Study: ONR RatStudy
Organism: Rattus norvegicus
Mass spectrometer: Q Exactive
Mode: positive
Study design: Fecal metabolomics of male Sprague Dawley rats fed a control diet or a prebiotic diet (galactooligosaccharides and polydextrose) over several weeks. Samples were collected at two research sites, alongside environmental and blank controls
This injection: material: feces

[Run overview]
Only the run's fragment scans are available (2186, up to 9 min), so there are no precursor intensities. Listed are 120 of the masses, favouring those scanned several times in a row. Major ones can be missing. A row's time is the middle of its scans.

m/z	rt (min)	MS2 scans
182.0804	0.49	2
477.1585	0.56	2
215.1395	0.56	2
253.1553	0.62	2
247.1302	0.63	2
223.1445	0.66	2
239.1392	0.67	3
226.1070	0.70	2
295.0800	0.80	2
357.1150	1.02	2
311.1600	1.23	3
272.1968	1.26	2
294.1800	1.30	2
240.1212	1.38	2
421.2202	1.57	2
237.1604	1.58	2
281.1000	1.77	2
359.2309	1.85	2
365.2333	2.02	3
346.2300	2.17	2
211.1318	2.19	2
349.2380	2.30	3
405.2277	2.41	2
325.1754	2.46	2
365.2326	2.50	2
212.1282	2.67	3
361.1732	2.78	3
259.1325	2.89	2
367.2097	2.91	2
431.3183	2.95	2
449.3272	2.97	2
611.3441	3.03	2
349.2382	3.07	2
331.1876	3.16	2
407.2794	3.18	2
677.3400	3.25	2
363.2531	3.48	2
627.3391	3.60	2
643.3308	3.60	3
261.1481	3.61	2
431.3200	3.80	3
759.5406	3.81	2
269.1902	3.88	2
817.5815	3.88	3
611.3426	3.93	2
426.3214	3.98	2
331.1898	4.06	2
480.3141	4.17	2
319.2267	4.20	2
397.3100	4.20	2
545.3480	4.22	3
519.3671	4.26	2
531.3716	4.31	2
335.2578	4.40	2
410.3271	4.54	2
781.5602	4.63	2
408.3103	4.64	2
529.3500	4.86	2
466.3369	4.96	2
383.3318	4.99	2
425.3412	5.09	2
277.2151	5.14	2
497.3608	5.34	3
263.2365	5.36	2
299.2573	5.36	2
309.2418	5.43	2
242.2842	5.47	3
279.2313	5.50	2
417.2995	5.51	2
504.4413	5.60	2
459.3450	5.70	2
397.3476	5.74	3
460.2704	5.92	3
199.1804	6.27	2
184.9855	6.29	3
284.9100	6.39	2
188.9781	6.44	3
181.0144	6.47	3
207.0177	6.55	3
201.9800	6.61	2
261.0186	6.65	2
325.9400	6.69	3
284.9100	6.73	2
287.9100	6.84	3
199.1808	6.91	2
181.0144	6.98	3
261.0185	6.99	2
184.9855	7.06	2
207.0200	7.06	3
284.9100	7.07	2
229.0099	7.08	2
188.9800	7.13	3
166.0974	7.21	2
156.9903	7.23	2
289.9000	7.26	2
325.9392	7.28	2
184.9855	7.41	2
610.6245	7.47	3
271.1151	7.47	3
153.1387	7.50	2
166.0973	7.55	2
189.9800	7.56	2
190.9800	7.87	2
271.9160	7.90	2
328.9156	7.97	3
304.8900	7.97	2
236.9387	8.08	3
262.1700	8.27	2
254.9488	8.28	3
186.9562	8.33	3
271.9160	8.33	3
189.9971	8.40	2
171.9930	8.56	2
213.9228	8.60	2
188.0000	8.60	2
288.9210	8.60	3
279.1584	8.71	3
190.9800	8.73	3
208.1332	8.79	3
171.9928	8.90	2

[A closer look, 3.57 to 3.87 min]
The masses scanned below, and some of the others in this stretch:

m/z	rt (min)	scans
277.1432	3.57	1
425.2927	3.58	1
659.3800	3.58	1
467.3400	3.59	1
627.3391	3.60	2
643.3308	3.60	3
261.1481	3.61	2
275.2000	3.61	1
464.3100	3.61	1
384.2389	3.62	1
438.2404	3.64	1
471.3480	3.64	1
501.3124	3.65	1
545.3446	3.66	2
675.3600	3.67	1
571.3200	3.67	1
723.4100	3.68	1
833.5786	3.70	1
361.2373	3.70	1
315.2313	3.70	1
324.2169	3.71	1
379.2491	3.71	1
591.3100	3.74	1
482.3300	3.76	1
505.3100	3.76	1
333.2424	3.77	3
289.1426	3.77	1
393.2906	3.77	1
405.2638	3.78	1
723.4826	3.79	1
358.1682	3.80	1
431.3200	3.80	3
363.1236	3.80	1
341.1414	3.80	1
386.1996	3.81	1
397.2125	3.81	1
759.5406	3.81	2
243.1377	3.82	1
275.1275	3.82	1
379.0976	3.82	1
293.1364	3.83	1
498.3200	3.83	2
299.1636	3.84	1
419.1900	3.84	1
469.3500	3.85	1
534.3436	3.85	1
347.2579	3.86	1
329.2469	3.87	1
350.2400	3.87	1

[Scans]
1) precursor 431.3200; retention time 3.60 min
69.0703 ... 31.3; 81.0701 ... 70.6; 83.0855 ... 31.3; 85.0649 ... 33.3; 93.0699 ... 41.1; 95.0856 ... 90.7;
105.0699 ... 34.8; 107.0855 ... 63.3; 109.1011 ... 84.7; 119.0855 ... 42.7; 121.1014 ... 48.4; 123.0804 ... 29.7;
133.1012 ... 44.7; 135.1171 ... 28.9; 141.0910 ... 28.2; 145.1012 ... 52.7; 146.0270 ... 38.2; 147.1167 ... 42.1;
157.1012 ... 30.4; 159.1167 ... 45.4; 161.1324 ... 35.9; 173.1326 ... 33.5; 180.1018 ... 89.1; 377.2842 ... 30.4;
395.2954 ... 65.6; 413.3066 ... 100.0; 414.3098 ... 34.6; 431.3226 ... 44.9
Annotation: By mass alone: 145.1012 C11H13+, 109.1011 C8H13+, 107.0855 C8H11+, 95.0856 C7H11+, 81.0701 C6H9+.

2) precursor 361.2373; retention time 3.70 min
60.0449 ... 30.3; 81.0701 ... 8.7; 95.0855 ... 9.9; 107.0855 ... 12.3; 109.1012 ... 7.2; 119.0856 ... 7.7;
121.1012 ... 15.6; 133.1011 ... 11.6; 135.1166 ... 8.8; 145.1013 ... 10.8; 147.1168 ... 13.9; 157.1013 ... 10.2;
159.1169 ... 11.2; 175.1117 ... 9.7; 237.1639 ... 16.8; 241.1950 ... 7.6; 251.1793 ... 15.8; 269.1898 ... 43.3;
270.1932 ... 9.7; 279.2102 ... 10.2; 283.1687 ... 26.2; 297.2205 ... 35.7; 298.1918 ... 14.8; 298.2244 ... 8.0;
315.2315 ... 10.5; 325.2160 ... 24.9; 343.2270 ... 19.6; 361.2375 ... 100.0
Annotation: Ion formula C22H33O4+; adduct and structure open.

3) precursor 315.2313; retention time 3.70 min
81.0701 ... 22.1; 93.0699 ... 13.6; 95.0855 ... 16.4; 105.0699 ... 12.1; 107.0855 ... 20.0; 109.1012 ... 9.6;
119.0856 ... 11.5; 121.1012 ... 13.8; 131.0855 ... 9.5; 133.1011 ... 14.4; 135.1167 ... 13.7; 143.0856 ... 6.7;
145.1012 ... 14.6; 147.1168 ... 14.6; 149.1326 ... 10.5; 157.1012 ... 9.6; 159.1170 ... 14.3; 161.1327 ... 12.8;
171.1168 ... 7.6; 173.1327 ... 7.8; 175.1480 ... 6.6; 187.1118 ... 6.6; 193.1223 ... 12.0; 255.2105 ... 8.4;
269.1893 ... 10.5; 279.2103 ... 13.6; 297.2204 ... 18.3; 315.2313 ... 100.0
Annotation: Ion formula C21H31O2+; adduct and structure open.

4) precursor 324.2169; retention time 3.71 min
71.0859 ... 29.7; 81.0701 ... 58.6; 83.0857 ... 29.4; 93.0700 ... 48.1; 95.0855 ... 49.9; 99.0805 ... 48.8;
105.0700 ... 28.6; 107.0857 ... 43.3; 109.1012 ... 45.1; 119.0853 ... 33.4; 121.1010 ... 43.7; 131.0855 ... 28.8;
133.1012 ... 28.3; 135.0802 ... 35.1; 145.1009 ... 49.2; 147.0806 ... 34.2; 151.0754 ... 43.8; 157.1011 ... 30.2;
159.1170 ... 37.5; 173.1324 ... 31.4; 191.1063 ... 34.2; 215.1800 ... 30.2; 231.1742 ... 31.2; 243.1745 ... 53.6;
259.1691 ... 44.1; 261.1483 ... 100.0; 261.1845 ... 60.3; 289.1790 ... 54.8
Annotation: Ion formula C18H30NO4+; adduct and structure open.

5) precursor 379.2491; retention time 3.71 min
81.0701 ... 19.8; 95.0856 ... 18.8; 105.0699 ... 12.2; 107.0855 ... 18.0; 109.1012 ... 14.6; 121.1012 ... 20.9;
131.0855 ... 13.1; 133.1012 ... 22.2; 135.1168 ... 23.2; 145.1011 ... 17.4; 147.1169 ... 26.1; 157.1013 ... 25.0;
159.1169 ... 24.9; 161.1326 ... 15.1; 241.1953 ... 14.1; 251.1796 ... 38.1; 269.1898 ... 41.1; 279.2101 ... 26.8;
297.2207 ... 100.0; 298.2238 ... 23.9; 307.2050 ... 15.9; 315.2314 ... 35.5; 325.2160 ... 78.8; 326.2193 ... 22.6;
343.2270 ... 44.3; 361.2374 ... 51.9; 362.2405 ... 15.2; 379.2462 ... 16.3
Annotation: C22H35O5+; most likely C22H34O5 as [M+H]+. No structure assigned.

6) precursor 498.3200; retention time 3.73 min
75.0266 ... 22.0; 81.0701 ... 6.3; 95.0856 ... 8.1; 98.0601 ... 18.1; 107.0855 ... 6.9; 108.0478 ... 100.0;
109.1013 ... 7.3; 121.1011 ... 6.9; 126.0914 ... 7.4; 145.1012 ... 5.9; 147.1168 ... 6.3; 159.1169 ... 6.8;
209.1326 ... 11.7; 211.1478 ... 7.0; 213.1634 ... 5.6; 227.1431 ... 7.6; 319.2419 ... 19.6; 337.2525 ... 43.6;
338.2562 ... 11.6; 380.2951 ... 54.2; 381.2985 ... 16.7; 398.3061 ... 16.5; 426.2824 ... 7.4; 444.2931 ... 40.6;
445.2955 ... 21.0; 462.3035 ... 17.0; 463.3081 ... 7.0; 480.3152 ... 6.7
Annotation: Tentatively CC(CCC(=O)NCCS(C)=O)C1CCC2C3C(O)CC4CC(O)CCC4(C)C3CC(O)C12C (C27H47NO5S, [M+H]+). Likely class: Steroids and steroid derivatives.
Chance of each structure for C27H47NO5S [M+H]+: 0.56 CC(CCC(=O)NCCS(C)=O)C1CCC2C3C(O)CC4CC(O)CCC4(C)C3CC(O)C12C; 0.44 none of these

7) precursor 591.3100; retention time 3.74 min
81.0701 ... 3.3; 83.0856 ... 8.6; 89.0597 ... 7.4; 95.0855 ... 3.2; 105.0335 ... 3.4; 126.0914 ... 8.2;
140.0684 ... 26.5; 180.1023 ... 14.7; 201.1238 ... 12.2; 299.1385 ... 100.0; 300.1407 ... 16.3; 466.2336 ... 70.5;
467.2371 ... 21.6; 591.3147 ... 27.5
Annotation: By mass alone: 89.0597 C4H9O2+, 83.0856 C6H11+.

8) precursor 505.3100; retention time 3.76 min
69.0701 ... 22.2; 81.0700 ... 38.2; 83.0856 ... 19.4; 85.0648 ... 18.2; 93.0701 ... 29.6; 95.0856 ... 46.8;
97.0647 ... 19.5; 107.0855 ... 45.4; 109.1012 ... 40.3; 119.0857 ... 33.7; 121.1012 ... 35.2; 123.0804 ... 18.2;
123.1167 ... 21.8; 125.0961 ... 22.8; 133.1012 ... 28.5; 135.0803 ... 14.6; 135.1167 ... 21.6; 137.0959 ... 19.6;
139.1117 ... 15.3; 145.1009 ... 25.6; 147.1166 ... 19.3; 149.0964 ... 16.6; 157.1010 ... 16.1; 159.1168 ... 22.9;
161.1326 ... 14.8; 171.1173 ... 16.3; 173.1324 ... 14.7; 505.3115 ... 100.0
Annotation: Ion formula probably C27H46NaO7+. A better scan would help confirm this.

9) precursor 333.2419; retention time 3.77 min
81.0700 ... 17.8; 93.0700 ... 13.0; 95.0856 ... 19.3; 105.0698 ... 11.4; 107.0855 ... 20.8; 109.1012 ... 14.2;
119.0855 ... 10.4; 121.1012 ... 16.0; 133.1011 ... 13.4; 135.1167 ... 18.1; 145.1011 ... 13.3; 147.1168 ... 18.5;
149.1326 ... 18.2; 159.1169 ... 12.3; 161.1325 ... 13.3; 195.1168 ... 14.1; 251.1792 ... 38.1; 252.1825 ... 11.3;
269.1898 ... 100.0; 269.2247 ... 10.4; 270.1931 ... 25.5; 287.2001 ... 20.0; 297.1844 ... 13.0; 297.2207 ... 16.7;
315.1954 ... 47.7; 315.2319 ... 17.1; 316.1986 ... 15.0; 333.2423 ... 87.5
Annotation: Precursor loses H2O to 315.2319, 2 H2O to 297.2207, C2H6O to 287.2001, CH2O2 + H2O to 269.2247. C21H33O3+; most likely C21H32O3 as [M+H]+. No structure assigned.
Chance of each structure for C21H32O3 [M+H]+: 0.14 Alfaxalone, CC(=O)C1CCC2C3CCC4CC(O)CCC4(C)C3C(=O)CC12C; 0.10 5beta-dihydrodeoxycorticosterone, CC12CCC(=O)CC1CCC1C2CCC2(C)C(C(=O)CO)CCC12; 0.07 CC(O)C1CCC2C3C(=O)C=C4CC(O)CCC4(C)C3CCC12C; 0.05 oxymetholone, CC12CC(=CO)C(=O)CC1CCC1C2CCC2(C)C1CCC2(C)O; 0.64 none of these

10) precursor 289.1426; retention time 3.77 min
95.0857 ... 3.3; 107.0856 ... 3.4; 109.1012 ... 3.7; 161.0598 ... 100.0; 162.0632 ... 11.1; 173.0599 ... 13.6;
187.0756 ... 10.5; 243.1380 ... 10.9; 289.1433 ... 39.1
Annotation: C17H21O4+; most likely C17H20O4 as [M+H]+. No structure assigned.
Chance of each structure for C17H20O4 [M+H]+: 0.44 CC1(C(=O)O)CCCC2(C)c3ccc(O)cc3C(=O)CC12; 0.56 none of these

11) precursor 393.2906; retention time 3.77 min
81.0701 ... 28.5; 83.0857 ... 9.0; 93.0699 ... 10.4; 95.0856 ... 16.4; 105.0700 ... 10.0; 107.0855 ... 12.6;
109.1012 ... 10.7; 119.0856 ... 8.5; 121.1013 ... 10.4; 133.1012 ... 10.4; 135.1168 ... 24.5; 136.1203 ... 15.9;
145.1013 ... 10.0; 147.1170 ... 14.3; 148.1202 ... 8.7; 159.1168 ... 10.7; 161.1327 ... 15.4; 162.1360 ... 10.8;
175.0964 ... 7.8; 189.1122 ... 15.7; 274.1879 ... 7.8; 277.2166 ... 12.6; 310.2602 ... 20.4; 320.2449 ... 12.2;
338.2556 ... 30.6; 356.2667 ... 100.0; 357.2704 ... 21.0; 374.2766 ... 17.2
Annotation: By mass alone: 161.1327 C12H17+, 147.1170 C11H15+, 135.1168 C10H15+, 95.0856 C7H11+, 81.0701 C6H9+.

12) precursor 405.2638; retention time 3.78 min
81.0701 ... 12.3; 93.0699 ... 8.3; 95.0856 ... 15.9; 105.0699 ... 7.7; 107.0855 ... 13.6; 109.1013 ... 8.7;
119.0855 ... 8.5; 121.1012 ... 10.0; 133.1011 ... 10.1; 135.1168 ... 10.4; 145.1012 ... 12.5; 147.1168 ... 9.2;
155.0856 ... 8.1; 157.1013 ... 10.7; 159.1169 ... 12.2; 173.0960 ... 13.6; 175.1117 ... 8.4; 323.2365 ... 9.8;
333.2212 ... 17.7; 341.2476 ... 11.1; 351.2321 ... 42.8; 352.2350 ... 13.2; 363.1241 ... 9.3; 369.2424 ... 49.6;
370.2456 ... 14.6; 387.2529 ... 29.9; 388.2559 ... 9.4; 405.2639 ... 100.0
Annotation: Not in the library, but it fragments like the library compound (CC(CCC(=O)O)C1CCC2C3C(=O)C(O)C4CC(O)CCC4(C)C3CCC12C) offset by -2.0157 = -H2. So [M+H]+ of C24H36O5. Treat the relationship as a lead only.

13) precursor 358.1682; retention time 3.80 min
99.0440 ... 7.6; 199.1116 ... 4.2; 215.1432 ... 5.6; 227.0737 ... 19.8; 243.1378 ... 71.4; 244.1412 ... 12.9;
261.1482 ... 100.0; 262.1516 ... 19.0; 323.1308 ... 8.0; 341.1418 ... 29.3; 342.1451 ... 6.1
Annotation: C17H28NO5S+; most likely C17H24O5S as [M+NH4]+. No structure assigned.

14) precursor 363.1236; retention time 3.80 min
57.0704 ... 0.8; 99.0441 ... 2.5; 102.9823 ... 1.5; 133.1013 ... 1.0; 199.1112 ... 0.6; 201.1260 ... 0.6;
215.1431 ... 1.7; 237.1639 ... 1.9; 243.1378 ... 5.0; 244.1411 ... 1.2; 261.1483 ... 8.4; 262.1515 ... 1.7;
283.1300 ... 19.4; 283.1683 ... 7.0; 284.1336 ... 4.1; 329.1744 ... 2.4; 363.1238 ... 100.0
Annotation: Comes out with scan 13, and the two masses fit one molecule, C17H24O5S, as [M+NH4]+ there and [M+Na]+ here. The ion is then C17H24NaO5S+.

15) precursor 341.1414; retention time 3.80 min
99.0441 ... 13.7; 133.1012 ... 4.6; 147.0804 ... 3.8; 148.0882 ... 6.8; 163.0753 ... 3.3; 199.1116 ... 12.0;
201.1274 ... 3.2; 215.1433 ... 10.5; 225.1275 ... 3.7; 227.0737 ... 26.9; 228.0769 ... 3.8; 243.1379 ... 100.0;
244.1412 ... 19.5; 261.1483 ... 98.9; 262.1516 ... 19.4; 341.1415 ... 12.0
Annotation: Appears at about the same time as scan 13, and together they fit one molecule, C17H24O5S, as [M+NH4]+ there and [M+H]+ here. That would make the ion C17H25O5S+.

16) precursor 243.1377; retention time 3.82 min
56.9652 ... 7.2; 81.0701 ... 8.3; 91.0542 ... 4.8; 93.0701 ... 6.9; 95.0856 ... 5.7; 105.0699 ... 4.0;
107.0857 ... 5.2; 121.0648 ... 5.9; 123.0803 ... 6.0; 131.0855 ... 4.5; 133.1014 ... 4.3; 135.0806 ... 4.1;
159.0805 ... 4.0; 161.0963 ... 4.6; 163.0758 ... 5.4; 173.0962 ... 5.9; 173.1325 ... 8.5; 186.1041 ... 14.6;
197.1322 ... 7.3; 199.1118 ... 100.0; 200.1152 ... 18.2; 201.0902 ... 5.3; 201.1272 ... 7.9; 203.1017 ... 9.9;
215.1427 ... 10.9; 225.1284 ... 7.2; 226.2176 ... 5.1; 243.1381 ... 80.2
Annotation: Ion formula C16H19O2+; adduct and structure open.

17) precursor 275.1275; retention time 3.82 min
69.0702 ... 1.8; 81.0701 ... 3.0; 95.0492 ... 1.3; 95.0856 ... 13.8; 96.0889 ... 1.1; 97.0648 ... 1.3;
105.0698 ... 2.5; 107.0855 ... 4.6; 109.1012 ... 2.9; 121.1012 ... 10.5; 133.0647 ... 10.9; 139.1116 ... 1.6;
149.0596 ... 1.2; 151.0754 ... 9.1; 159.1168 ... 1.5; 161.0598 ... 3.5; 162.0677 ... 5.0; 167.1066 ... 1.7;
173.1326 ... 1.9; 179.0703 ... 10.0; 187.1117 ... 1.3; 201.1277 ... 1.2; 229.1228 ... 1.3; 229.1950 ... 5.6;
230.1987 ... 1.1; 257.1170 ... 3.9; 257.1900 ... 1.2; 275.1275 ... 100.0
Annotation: Ion formula C16H19O4+; adduct and structure open.

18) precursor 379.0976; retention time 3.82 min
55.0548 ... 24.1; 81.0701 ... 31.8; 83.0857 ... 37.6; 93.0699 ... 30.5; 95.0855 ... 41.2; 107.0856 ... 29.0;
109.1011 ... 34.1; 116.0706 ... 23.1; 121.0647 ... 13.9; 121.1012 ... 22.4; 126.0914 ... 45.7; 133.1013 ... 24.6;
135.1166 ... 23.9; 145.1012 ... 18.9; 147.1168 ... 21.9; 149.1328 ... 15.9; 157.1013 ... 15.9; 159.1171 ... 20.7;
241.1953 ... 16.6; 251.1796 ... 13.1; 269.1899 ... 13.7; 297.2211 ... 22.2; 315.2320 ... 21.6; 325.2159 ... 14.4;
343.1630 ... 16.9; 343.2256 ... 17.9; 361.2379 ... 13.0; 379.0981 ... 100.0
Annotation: Appears at about the same time as scan 13, and the two masses fit one molecule, C17H24O5S, as [M+NH4]+ there and [M+K]+ here. That would make the ion C17H24KO5S+.

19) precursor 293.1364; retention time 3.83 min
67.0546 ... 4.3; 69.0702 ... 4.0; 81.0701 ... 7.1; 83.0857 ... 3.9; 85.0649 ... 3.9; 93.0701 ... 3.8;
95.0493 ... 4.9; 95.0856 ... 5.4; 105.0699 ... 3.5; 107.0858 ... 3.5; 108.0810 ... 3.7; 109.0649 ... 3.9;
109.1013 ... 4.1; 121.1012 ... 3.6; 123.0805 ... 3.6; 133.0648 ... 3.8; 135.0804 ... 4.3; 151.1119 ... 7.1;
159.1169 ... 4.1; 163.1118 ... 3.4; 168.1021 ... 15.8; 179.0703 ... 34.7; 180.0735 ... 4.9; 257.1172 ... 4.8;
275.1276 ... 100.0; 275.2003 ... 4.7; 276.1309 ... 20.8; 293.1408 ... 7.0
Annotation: Precursor loses H2O to 275.1276. Ion formula probably C16H21O5+.

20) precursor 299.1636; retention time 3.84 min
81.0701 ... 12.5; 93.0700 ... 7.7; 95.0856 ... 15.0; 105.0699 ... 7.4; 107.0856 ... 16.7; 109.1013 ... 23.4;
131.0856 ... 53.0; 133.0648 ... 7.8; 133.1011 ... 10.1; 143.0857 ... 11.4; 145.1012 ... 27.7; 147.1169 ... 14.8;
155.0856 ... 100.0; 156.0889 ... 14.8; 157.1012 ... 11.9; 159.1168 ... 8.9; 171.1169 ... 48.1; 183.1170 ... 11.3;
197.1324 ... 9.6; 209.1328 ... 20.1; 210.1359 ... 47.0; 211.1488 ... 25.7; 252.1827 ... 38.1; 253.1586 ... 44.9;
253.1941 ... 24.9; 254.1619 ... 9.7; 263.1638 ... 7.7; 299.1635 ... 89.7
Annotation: Ion formula C19H23O3+; adduct and structure open.
Chance of each structure for C19H22O3 [M+H]+: 0.07 CC(=O)c1ccc2c(c1)C1C(=O)OCC3(C)CCCC2(C)C13; 0.04 CC(C)c1ccc2c(c1)C(=O)CC1C3(C)CCCC21OC3=O; 0.89 none of these

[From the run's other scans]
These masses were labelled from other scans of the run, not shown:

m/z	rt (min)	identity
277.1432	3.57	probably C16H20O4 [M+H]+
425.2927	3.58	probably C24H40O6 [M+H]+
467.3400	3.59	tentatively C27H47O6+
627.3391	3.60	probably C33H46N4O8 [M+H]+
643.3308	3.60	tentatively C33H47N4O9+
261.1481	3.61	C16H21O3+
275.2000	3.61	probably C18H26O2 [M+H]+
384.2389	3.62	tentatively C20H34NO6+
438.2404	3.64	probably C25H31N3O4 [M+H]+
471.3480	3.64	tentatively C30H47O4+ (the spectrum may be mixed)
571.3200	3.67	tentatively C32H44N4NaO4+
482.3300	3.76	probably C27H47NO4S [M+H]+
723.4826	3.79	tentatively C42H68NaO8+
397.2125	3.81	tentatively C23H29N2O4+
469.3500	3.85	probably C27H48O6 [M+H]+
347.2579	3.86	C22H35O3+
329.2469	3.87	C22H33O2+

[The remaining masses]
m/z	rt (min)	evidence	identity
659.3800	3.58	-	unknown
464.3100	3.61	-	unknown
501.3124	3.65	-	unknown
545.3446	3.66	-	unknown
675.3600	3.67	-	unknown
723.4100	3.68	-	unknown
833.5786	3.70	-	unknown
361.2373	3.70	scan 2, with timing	probably [M+H-H2O]+ of the molecule that gives 379.2491 (C22H34O5)
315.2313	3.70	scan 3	C21H31O2+
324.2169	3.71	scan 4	C18H30NO4+
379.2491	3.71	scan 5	probably C22H34O5 [M+H]+
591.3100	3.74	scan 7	unknown
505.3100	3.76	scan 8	tentatively C27H46NaO7+
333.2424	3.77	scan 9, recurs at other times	probably C21H32O3 [M+H]+ (perhaps background, or a peak's tail)
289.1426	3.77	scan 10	probably C17H20O4 [M+H]+
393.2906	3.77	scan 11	unknown
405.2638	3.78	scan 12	probably C24H36O5 [M+H]+
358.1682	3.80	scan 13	probably C17H24O5S [M+NH4]+
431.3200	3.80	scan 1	unknown
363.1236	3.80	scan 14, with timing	probably [M+Na]+ of the molecule that gives 358.1682 (C17H24O5S)
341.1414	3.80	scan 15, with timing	probably [M+H]+ of the molecule that gives 358.1682 (C17H24O5S)
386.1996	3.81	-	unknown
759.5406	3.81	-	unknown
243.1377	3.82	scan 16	C16H19O2+
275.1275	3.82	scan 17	C16H19O4+
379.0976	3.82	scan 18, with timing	probably [M+K]+ of the molecule that gives 358.1682 (C17H24O5S)
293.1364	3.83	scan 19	tentatively C16H21O5+
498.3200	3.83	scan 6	tentatively CC(CCC(=O)NCCS(C)=O)C1CCC2C3C(O)CC4CC(O)CCC4(C)C3CC(O)C12C, C27H47NO5S [M+H]+
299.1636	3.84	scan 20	C19H23O3+
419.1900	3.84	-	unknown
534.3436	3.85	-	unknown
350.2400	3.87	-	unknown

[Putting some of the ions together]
- At 3.71 min, 2 masses probably come from one molecule, C22H34O5: 379.2491 [M+H]+ and 361.2373 [M+H-H2O]+.
- At 3.80 min, 4 masses probably come from one molecule, C17H24O5S: 358.1682 [M+NH4]+, 341.1414 [M+H]+, 363.1236 [M+Na]+ and 379.0976 [M+K]+.